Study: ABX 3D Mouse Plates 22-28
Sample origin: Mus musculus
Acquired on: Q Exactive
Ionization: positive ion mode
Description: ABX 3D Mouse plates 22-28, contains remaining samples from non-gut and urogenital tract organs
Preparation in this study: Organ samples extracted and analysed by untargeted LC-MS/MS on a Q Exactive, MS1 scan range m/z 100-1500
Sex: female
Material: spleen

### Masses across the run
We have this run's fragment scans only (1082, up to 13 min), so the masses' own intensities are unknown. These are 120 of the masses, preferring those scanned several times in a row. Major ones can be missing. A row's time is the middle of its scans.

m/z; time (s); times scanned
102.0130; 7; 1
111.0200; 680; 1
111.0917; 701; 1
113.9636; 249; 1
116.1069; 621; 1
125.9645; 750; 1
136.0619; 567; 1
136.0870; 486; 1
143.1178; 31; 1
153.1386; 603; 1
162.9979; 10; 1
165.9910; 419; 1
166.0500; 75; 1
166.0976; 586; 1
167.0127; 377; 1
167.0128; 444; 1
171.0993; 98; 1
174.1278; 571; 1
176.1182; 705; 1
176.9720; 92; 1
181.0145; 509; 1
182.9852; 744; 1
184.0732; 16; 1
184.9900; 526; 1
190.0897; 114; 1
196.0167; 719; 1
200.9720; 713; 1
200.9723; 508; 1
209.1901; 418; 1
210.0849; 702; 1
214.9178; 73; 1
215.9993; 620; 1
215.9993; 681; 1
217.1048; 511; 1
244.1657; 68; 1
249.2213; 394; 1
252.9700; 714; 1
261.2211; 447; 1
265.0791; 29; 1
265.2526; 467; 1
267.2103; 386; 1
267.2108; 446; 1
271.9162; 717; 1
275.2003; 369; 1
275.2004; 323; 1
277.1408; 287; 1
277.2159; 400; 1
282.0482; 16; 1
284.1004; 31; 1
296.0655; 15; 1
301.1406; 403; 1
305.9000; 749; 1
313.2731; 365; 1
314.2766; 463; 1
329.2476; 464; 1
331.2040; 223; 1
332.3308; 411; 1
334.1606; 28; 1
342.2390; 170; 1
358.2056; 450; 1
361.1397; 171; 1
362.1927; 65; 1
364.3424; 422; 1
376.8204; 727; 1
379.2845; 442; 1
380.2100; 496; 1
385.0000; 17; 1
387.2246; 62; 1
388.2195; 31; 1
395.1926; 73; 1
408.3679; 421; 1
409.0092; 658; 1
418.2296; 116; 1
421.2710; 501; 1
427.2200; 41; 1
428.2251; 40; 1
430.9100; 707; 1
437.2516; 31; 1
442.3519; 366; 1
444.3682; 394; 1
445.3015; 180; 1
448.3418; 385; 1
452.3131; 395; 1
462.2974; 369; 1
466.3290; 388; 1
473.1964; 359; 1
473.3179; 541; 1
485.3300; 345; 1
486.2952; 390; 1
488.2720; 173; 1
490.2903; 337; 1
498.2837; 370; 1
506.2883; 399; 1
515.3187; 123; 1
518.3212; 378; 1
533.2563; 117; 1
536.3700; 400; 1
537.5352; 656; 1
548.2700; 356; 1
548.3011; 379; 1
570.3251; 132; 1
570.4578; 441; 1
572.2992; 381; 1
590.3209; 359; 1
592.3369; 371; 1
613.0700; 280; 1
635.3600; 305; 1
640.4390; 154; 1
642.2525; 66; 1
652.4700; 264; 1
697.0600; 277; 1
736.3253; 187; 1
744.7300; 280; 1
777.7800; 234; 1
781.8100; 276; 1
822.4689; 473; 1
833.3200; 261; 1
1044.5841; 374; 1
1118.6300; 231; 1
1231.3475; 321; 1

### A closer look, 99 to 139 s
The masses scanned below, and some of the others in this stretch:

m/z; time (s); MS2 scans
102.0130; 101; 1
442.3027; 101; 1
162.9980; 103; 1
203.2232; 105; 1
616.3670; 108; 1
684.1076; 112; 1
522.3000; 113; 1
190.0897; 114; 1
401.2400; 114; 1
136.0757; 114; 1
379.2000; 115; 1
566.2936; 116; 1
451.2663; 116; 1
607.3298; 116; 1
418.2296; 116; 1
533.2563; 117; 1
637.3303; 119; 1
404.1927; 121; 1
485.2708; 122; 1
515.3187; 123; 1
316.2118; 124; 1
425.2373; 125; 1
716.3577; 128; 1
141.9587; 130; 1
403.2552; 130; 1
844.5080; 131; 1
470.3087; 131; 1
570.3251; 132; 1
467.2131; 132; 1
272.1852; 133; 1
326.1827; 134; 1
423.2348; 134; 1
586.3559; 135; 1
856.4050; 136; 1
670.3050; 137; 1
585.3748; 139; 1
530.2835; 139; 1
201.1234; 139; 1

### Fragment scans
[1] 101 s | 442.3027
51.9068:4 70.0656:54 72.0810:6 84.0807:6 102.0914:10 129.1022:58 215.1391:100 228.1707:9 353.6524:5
Likely formula C21H39N5O5 ([M+H]+, ion C21H40N5O5+).
Peaks: 70.0656 = C4H8N+ | 72.0810 = C4H10N+ | 84.0807 = C5H10N+ | 102.0914 = C5H12NO+ | 129.1022 = C6H13N2O+ | 215.1391 = C10H19N2O3+ | 228.1707 = C11H22N3O2+
Structure candidates for C21H39N5O5 [M+H]+, most likely first: CC(C)C(NC(=O)C1CCCN1C(=O)C(NC(=O)C(N)CCCCN)C(C)C)C(=O)O (in silico) (0.19) | something else (0.81)

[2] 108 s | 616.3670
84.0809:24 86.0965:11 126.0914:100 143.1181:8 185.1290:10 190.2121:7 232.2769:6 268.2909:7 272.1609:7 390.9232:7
Fragments with one fitting formula: 143.1181 C7H15N2O+, 126.0914 C7H12NO+, 86.0965 C5H12N+, 84.0809 C5H10N+.

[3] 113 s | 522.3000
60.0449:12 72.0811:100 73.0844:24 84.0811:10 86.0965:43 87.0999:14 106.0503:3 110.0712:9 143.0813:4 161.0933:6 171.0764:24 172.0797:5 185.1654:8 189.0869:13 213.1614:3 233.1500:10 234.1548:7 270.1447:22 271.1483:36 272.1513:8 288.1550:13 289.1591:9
Fragments with one fitting formula: 171.0764 C7H11N2O3+, 110.0712 C5H8N3+, 86.0965 C5H12N+, 84.0811 C5H10N+, 72.0811 C4H10N+, 60.0449 C2H6NO+. Candidate ion formulas, none certain: C27H44N3O5S+, score 0.24.

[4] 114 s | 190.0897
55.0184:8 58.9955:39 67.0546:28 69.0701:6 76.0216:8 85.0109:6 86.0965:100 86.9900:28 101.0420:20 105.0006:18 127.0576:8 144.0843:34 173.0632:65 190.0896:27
Likely formula C8H15NO2S ([M+H]+, ion C8H16NO2S+). Likely class: Carboxylic acids and derivatives.
Peaks: 55.0184 = C3H3O+ | 58.9955 = C2H3S+ | 67.0546 = C5H7+ | 69.0701 = C5H9+ | 76.0216 = C2H6NS+ | 85.0109 = C4H5S+ | 86.0965 = C5H12N+ | 86.9900 = C3H3OS+ | 101.0420 = C5H9S+ (C3H7NO2 lost) | 105.0006 = C3H5O2S+ (C5H11N lost) | 127.0576 = C7H11S+ (CH5NO2 lost) | 144.0843 = C7H14NS+ (CH2O2 lost) | 173.0632 = C8H13O2S+ (NH3 lost) | 190.0896 = C8H16NO2S+ (precursor)
Structure candidates for C8H15NO2S [M+H]+, most likely first: 2-(2-methylpropyl)-1,3-thiazolidine-4-carboxylic acid, CC(C)CC1NC(C(=O)O)CS1 (0.35) | 2-butyl-1,3-thiazolidine-4-carboxylic acid, CCCCC1NC(C(=O)O)CS1 (0.17) | 2-butan-2-yl-1,3-thiazolidine-4-carboxylic acid, CCC(C)C1NC(C(=O)O)CS1 (0.03) | something else (0.45)

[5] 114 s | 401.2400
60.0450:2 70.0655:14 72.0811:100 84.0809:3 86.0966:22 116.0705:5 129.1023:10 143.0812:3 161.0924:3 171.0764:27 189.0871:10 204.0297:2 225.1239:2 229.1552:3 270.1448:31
Ion formula probably C18H33N4O6+.
Peaks: 70.0655 = C4H8N+ | 72.0811 = C4H10N+ | 86.0966 = C5H12N+ | 116.0705 = C5H10NO2+ | 129.1023 = C6H13N2O+ | 171.0764 = C7H11N2O3+ | 189.0871 = C7H13N2O4+ | 270.1448 = C12H20N3O4+

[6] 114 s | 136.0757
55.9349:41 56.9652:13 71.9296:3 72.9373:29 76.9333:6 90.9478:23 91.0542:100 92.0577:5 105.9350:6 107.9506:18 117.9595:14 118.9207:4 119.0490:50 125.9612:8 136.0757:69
Ion formula C8H10NO+; adduct and structure open.
Peaks: 91.0542 = C7H7+ (CH3NO lost) | 119.0490 = C8H7O+ (NH3 lost) | 136.0757 = C8H10NO+ (precursor)

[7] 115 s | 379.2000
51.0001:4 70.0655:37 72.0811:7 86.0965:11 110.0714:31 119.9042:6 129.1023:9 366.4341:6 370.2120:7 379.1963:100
Fragments with one fitting formula: 129.1023 C6H13N2O+, 110.0714 C5H8N3+, 86.0965 C5H12N+, 72.0811 C4H10N+, 70.0655 C4H8N+.

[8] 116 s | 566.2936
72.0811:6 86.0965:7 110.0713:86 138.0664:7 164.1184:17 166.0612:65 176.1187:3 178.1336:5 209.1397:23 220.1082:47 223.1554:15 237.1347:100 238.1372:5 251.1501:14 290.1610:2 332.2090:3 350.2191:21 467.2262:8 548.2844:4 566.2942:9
Ion formula probably C25H40N7O8+.
Peaks: 72.0811 = C4H10N+ | 86.0965 = C5H12N+ | 110.0713 = C5H8N3+ | 138.0664 = C6H8N3O+ | 164.1184 = C9H14N3+ | 166.0612 = C7H8N3O2+ | 178.1336 = C10H16N3+ | 209.1397 = C10H17N4O+ | 220.1082 = C11H14N3O2+ | 223.1554 = C11H19N4O+ | 237.1347 = C11H17N4O2+ | 251.1501 = C12H19N4O2+ | 350.2191 = C17H28N5O3+ | 467.2262 = C20H31N6O7+ (C5H9NO lost) | 566.2942 = C25H40N7O8+ (precursor)

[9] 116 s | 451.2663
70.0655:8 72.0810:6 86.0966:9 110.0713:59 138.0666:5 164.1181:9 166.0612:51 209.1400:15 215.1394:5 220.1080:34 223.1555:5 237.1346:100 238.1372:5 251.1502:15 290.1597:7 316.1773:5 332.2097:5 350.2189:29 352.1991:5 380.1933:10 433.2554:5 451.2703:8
Ion formula probably C21H35N6O5+.
Peaks: 70.0655 = C4H8N+ | 72.0810 = C4H10N+ | 86.0966 = C5H12N+ | 110.0713 = C5H8N3+ | 138.0666 = C6H8N3O+ | 164.1181 = C9H14N3+ | 166.0612 = C7H8N3O2+ | 209.1400 = C10H17N4O+ | 215.1394 = C10H19N2O3+ | 220.1080 = C11H14N3O2+ | 223.1555 = C11H19N4O+ | 237.1346 = C11H17N4O2+ | 251.1502 = C12H19N4O2+ | 316.1773 = C16H22N5O2+ | 350.2189 = C17H28N5O3+ | 352.1991 = C16H26N5O4+ (C5H9NO lost) | 380.1933 = C17H26N5O5+ (C4H9N lost) | 433.2554 = C21H33N6O4+ (H2O lost) | 451.2703 = C21H35N6O5+ (precursor)

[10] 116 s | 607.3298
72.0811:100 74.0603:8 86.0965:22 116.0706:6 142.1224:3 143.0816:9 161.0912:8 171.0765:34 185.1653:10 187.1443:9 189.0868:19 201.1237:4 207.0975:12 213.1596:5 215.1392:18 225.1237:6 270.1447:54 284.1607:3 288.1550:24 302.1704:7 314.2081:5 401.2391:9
Likely formula C25H46N6O11 ([M+H]+, ion C25H47N6O11+).
Peaks: 72.0811 = C4H10N+ | 74.0603 = C3H8NO+ | 86.0965 = C5H12N+ | 116.0706 = C5H10NO2+ | 143.0816 = C6H11N2O2+ | 171.0765 = C7H11N2O3+ | 185.1653 = C10H21N2O+ | 187.1443 = C9H19N2O2+ | 189.0868 = C7H13N2O4+ | 201.1237 = C9H17N2O3+ | 207.0975 = C7H15N2O5+ | 213.1596 = C11H21N2O2+ | 215.1392 = C10H19N2O3+ | 225.1237 = C11H17N2O3+ | 270.1447 = C12H20N3O4+ | 288.1550 = C12H22N3O5+ | 302.1704 = C13H24N3O5+ | 314.2081 = C15H28N3O4+

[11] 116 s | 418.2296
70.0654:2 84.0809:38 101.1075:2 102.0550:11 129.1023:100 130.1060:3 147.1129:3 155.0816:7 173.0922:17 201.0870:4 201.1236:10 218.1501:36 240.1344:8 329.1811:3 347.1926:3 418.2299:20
Likely formula C17H31N5O7 ([M+H]+, ion C17H32N5O7+). Likely class: Polypeptides.
Peaks: 84.0809 = C5H10N+ | 102.0550 = C4H8NO2+ | 129.1023 = C6H13N2O+ | 155.0816 = C7H11N2O2+ | 173.0922 = C7H13N2O3+ | 201.0870 = C8H13N2O4+ | 201.1236 = C9H17N2O3+ | 218.1501 = C9H20N3O3+ | 240.1344 = C11H18N3O3+ | 418.2299 = C17H32N5O7+ (precursor)

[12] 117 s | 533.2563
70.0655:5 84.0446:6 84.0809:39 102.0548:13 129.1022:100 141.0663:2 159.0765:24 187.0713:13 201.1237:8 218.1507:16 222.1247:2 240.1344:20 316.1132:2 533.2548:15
Fragments with one fitting formula: 159.0765 C6H11N2O3+, 129.1022 C6H13N2O+, 102.0548 C4H8NO2+, 84.0809 C5H10N+, 84.0446 C4H6NO+. Candidate ion formulas, none certain: C21H37N6O10+, score 0.21.

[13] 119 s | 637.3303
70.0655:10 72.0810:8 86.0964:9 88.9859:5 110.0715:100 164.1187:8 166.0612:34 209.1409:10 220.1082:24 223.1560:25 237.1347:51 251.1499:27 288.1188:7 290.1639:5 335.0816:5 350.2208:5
Fragments with one fitting formula: 164.1187 C9H14N3+, 110.0715 C5H8N3+, 86.0964 C5H12N+, 72.0810 C4H10N+, 70.0655 C4H8N+.

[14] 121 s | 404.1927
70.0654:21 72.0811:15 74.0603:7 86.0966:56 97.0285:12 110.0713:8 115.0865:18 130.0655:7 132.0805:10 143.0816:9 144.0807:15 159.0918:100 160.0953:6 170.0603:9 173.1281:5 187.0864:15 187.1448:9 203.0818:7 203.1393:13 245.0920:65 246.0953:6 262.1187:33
Fragments with one fitting formula: 159.0918 C10H11N2+, 144.0807 C10H10N+, 143.0816 C6H11N2O2+, 132.0805 C9H10N+, 130.0655 C9H8N+, 115.0865 C5H11N2O+, 110.0713 C5H8N3+, 97.0285 C5H5O2+, 86.0966 C5H12N+, 74.0603 C3H8NO+, 72.0811 C4H10N+, 70.0654 C4H8N+. Candidate ion formulas, none certain: C19H26N5O5+, score 0.43.

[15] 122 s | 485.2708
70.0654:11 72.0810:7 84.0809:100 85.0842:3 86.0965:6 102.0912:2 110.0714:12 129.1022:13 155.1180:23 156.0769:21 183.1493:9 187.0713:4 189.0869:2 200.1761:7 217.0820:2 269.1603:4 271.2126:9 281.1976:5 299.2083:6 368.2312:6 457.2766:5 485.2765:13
Fragments with one fitting formula: 156.0769 C6H10N3O2+, 155.1180 C8H15N2O+, 129.1022 C6H13N2O+, 110.0714 C5H8N3+, 86.0965 C5H12N+, 84.0809 C5H10N+, 72.0810 C4H10N+, 70.0654 C4H8N+.

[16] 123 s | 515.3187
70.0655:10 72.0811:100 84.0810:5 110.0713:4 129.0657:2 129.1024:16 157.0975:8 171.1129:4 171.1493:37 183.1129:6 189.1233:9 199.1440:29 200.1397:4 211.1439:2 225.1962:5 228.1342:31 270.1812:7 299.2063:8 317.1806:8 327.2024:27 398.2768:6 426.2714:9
Likely formula C23H42N6O7 ([M+H]+, ion C23H43N6O7+). Likely class: Carboxylic acids and derivatives.
Peaks: 70.0655 = C4H8N+ | 72.0811 = C4H10N+ | 84.0810 = C5H10N+ | 129.1024 = C6H13N2O+ | 157.0975 = C7H13N2O2+ | 171.1129 = C8H15N2O2+ | 171.1493 = C9H19N2O+ | 183.1129 = C9H15N2O2+ | 189.1233 = C8H17N2O3+ | 199.1440 = C10H19N2O2+ | 200.1397 = C9H18N3O2+ | 225.1962 = C13H25N2O+ | 228.1342 = C10H18N3O3+ | 270.1812 = C13H24N3O3+ | 327.2024 = C15H27N4O4+ | 398.2768 = C19H36N5O4+ | 426.2714 = C20H36N5O5+ (C3H7NO2 lost)
Structure candidates for C23H42N6O7 [M+H]+, most likely first: CC(NC(=O)C(NC(=O)C(C)NC(=O)CNC(=O)C(NC(=O)C(N)C(C)C)C(C)C)C(C)C)C(=O)O (in silico) (0.13) | something else (0.87)

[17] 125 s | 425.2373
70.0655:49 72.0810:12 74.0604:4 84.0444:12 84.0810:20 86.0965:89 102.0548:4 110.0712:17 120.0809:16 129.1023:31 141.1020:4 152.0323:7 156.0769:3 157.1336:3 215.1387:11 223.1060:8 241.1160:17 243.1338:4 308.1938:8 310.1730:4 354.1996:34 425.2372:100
Likely formula C18H34N4O6 ([M+Na]+, ion C18H34N4NaO6+).
Peaks: 70.0655 = C4H8N+ | 72.0810 = C4H10N+ | 74.0604 = C3H8NO+ | 84.0444 = C4H6NO+ | 84.0810 = C5H10N+ | 86.0965 = C5H12N+ | 102.0548 = C4H8NO2+ | 110.0712 = C5H8N3+ | 120.0809 = C8H10N+ | 129.1023 = C6H13N2O+ | 152.0323 = C5H7NNaO3+ | 215.1387 = C10H19N2O3+ | 223.1060 = C9H16N2NaO3+ | 241.1160 = C9H18N2NaO4+ | 243.1338 = C11H19N2O4+ | 308.1938 = C14H27N3NaO3+ | 310.1730 = C13H25N3NaO4+ | 354.1996 = C15H29N3NaO5+ (C3H5NO lost) | 425.2372 = C18H34N4NaO6+ (precursor)
Structure candidates for C18H34N4O6 [M+Na]+, most likely first: CCC(C)C(NC(=O)C(NC(=O)C(N)C(C)C)C(C)O)C(=O)NC(C)C(=O)O (in silico) (0.06) | CCC(C)C(NC(=O)C(NC(=O)C(N)C(C)O)C(C)C)C(=O)NC(C)C(=O)O (in silico) (0.05) | something else (0.89)

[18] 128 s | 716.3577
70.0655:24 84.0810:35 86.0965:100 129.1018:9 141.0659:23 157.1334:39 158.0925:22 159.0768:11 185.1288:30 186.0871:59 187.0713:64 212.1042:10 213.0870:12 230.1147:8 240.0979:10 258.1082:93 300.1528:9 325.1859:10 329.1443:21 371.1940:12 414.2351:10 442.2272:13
Fragments with one fitting formula: 159.0768 C6H11N2O3+, 158.0925 C6H12N3O2+, 157.1334 C8H17N2O+, 141.0659 C6H9N2O2+, 86.0965 C5H12N+, 84.0810 C5H10N+, 70.0655 C4H8N+.

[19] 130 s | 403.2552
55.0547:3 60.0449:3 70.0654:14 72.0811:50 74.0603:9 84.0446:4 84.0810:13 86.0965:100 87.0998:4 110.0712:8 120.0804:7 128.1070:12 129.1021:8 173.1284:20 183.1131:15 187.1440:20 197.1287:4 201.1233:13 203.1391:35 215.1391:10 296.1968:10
Likely formula C18H34N4O6 ([M+H]+, ion C18H35N4O6+). Likely class: Polypeptides.
Peaks: 70.0654 = C4H8N+ | 72.0811 = C4H10N+ | 74.0603 = C3H8NO+ | 84.0446 = C4H6NO+ | 84.0810 = C5H10N+ | 86.0965 = C5H12N+ | 110.0712 = C5H8N3+ | 120.0804 = C8H10N+ | 128.1070 = C7H14NO+ | 129.1021 = C6H13N2O+ | 173.1284 = C8H17N2O2+ | 183.1131 = C9H15N2O2+ | 187.1440 = C9H19N2O2+ | 201.1233 = C9H17N2O3+ | 203.1391 = C9H19N2O3+ | 215.1391 = C10H19N2O3+ | 296.1968 = C15H26N3O3+

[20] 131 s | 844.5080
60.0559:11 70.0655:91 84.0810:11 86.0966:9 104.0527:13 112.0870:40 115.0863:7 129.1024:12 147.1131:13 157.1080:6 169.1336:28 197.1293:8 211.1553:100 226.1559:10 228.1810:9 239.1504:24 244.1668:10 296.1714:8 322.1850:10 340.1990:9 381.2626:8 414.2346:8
Fragments with one fitting formula: 169.1336 C9H17N2O+, 157.1080 C6H13N4O+, 147.1131 C6H15N2O2+, 129.1024 C6H13N2O+, 115.0863 C5H11N2O+, 112.0870 C5H10N3+, 86.0966 C5H12N+, 84.0810 C5H10N+, 70.0655 C4H8N+.

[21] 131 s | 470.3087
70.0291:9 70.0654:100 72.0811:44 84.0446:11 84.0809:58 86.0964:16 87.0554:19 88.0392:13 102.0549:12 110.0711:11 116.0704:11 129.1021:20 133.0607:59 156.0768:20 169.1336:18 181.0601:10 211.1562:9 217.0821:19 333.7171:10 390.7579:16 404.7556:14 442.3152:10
Neutral losses: CO to 442.3152. Fragments with one fitting formula: 169.1336 C9H17N2O+, 156.0768 C6H10N3O2+, 129.1021 C6H13N2O+, 116.0704 C5H10NO2+, 110.0711 C5H8N3+, 102.0549 C4H8NO2+, 88.0392 C3H6NO2+, 87.0554 C3H7N2O+, 86.0964 C5H12N+, 84.0809 C5H10N+, 84.0446 C4H6NO+, 72.0811 C4H10N+, 70.0654 C4H8N+, 70.0291 C3H4NO+.

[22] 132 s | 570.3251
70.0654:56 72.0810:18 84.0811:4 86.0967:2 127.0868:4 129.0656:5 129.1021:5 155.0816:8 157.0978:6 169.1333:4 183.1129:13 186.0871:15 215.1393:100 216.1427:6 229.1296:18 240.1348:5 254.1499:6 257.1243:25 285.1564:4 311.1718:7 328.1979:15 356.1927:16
Likely formula C25H43N7O8 ([M+H]+, ion C25H44N7O8+). Likely class: Polypeptides.
Peaks: 70.0654 = C4H8N+ | 72.0810 = C4H10N+ | 129.0656 = C5H9N2O2+ | 129.1021 = C6H13N2O+ | 155.0816 = C7H11N2O2+ | 157.0978 = C7H13N2O2+ | 169.1333 = C9H17N2O+ | 183.1129 = C9H15N2O2+ | 186.0871 = C7H12N3O3+ | 215.1393 = C10H19N2O3+ | 229.1296 = C9H17N4O3+ | 240.1348 = C11H18N3O3+ | 254.1499 = C12H20N3O3+ | 285.1564 = C12H21N4O4+ | 311.1718 = C14H23N4O4+ | 356.1927 = C15H26N5O5+
Structure candidates for C25H43N7O8 [M+H]+, most likely first: CC(N)C(=O)NCC(=O)NCC(=O)NC(C)C(=O)NC(C(=O)N1CCCC1C(=O)NC(C(=O)O)C(C)C)C(C)C (in silico) (0.07) | CC(NC(=O)CN)C(=O)NCC(=O)NC(C)C(=O)NC(C(=O)N1CCCC1C(=O)NC(C(=O)O)C(C)C)C(C)C (in silico) (0.03) | something else (0.90)

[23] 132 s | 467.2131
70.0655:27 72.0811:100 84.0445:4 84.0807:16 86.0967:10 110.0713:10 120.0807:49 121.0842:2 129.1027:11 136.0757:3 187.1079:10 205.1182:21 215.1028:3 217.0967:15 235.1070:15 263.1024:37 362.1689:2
Likely formula C21H30N4O8 ([M+H]+, ion C21H31N4O8+).
Peaks: 70.0655 = C4H8N+ | 72.0811 = C4H10N+ | 84.0807 = C5H10N+ | 86.0967 = C5H12N+ | 110.0713 = C5H8N3+ | 120.0807 = C8H10N+ | 129.1027 = C6H13N2O+ | 187.1079 = C8H15N2O3+ | 205.1182 = C8H17N2O4+ | 217.0967 = C12H13N2O2+ | 235.1070 = C12H15N2O3+ | 263.1024 = C13H15N2O4+
Structure candidates for C21H30N4O8 [M+H]+, most likely first: CC(C)C(NC(=O)C(CC(=O)O)NC(=O)C(N)Cc1ccccc1)C(=O)NC(CO)C(=O)O (in silico) (0.15) | CC(C)C(NC(=O)C(Cc1ccccc1)NC(=O)C(N)CC(=O)O)C(=O)NC(CO)C(=O)O (in silico) (0.05) | something else (0.80)

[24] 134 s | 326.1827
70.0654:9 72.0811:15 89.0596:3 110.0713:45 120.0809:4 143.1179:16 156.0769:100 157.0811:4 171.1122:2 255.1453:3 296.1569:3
[M+H]+ of C14H23N5O4; a weak lead is CC(N)C(=O)NC(C(=O)NC(Cc1cnc[nH]1)C(=O)O)C(C)C or something close to it. Likely class: Polypeptides.
Peaks: 70.0654 = C4H8N+ | 72.0811 = C4H10N+ | 110.0713 = C5H8N3+ | 143.1179 = C7H15N2O+ | 156.0769 = C6H10N3O2+

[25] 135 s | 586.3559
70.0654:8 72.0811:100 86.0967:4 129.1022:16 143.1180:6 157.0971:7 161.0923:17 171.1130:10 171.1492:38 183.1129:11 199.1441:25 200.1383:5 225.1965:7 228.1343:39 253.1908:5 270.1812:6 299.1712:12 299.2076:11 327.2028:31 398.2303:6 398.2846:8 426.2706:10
Likely formula C26H47N7O8 ([M+H]+, ion C26H48N7O8+).
Peaks: 70.0654 = C4H8N+ | 72.0811 = C4H10N+ | 86.0967 = C5H12N+ | 129.1022 = C6H13N2O+ | 143.1180 = C7H15N2O+ | 157.0971 = C7H13N2O2+ | 161.0923 = C6H13N2O3+ | 171.1130 = C8H15N2O2+ | 171.1492 = C9H19N2O+ | 183.1129 = C9H15N2O2+ | 199.1441 = C10H19N2O2+ | 225.1965 = C13H25N2O+ | 228.1343 = C10H18N3O3+ | 253.1908 = C14H25N2O2+ | 270.1812 = C13H24N3O3+ | 299.2076 = C14H27N4O3+ | 426.2706 = C20H36N5O5+

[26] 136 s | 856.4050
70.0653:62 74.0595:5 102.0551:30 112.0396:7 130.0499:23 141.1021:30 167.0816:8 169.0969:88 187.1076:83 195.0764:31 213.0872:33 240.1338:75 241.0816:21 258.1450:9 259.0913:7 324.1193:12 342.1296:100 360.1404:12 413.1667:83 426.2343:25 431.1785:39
Ion formula probably C36H58N9O15+.
Peaks: 70.0653 = C4H8N+ | 74.0595 = C3H8NO+ | 102.0551 = C4H8NO2+ | 112.0396 = C5H6NO2+ | 130.0499 = C5H8NO3+ | 141.1021 = C7H13N2O+ | 167.0816 = C8H11N2O2+ | 169.0969 = C8H13N2O2+ | 187.1076 = C8H15N2O3+ | 195.0764 = C9H11N2O3+ | 213.0872 = C9H13N2O4+ | 240.1338 = C11H18N3O3+ | 241.0816 = C10H13N2O5+ | 258.1450 = C11H20N3O4+ | 342.1296 = C14H20N3O7+
Structure candidates for C36H57N9O15 [M+H]+, most likely first: CC(=O)NC(CO)C(=O)NC(CCC(=O)O)C(=O)NC(C(=O)NC(C)C(=O)N1CCCC1C(=O)NC(C)C(=O)NC(C)C(=O)N1CCCC1C(=O)NC(C)C(=O)O)C(C)O (in silico) (0.12) | something else (0.88)

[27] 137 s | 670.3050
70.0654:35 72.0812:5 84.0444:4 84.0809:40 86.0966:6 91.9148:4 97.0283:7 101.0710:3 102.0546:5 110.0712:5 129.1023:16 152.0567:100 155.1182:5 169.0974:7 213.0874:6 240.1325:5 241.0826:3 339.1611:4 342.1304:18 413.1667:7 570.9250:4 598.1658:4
Fragments with one fitting formula: 169.0974 C8H13N2O2+, 129.1023 C6H13N2O+, 102.0546 C4H8NO2+, 97.0283 C5H5O2+, 86.0966 C5H12N+, 84.0809 C5H10N+, 70.0654 C4H8N+.

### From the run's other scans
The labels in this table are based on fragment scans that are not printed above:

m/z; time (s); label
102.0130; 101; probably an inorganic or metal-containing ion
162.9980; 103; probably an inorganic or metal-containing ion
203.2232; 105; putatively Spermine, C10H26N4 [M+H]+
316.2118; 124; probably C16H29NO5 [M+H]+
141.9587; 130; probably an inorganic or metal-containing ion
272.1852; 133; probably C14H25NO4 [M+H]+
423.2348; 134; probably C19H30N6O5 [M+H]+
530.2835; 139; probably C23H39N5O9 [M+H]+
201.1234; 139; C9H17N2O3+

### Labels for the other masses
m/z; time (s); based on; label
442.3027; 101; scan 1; probably C21H39N5O5 [M+H]+
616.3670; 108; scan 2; not assigned
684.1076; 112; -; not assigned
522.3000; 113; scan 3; not assigned
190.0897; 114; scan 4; probably C8H15NO2S [M+H]+
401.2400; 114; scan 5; tentatively C18H33N4O6+
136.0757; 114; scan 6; C8H10NO+
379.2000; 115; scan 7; not assigned
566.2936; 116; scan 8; tentatively C25H40N7O8+
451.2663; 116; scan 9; tentatively C21H35N6O5+
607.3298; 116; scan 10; probably C25H46N6O11 [M+H]+
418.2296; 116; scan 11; probably C17H31N5O7 [M+H]+
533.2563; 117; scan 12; not assigned
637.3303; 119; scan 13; not assigned
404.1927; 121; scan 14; not assigned
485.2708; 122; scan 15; not assigned
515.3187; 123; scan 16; probably C23H42N6O7 [M+H]+
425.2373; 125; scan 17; probably C18H34N4O6 [M+Na]+
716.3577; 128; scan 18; not assigned
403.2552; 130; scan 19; probably C18H34N4O6 [M+H]+
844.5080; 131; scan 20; not assigned
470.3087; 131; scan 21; not assigned
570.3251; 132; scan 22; probably C25H43N7O8 [M+H]+
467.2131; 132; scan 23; probably C21H30N4O8 [M+H]+
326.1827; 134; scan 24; tentatively CC(N)C(=O)NC(C(=O)NC(Cc1cnc[nH]1)C(=O)O)C(C)C or an isomer, C14H23N5O4 [M+H]+
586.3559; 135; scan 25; probably C26H47N7O8 [M+H]+
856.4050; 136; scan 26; tentatively C36H58N9O15+
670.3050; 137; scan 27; not assigned
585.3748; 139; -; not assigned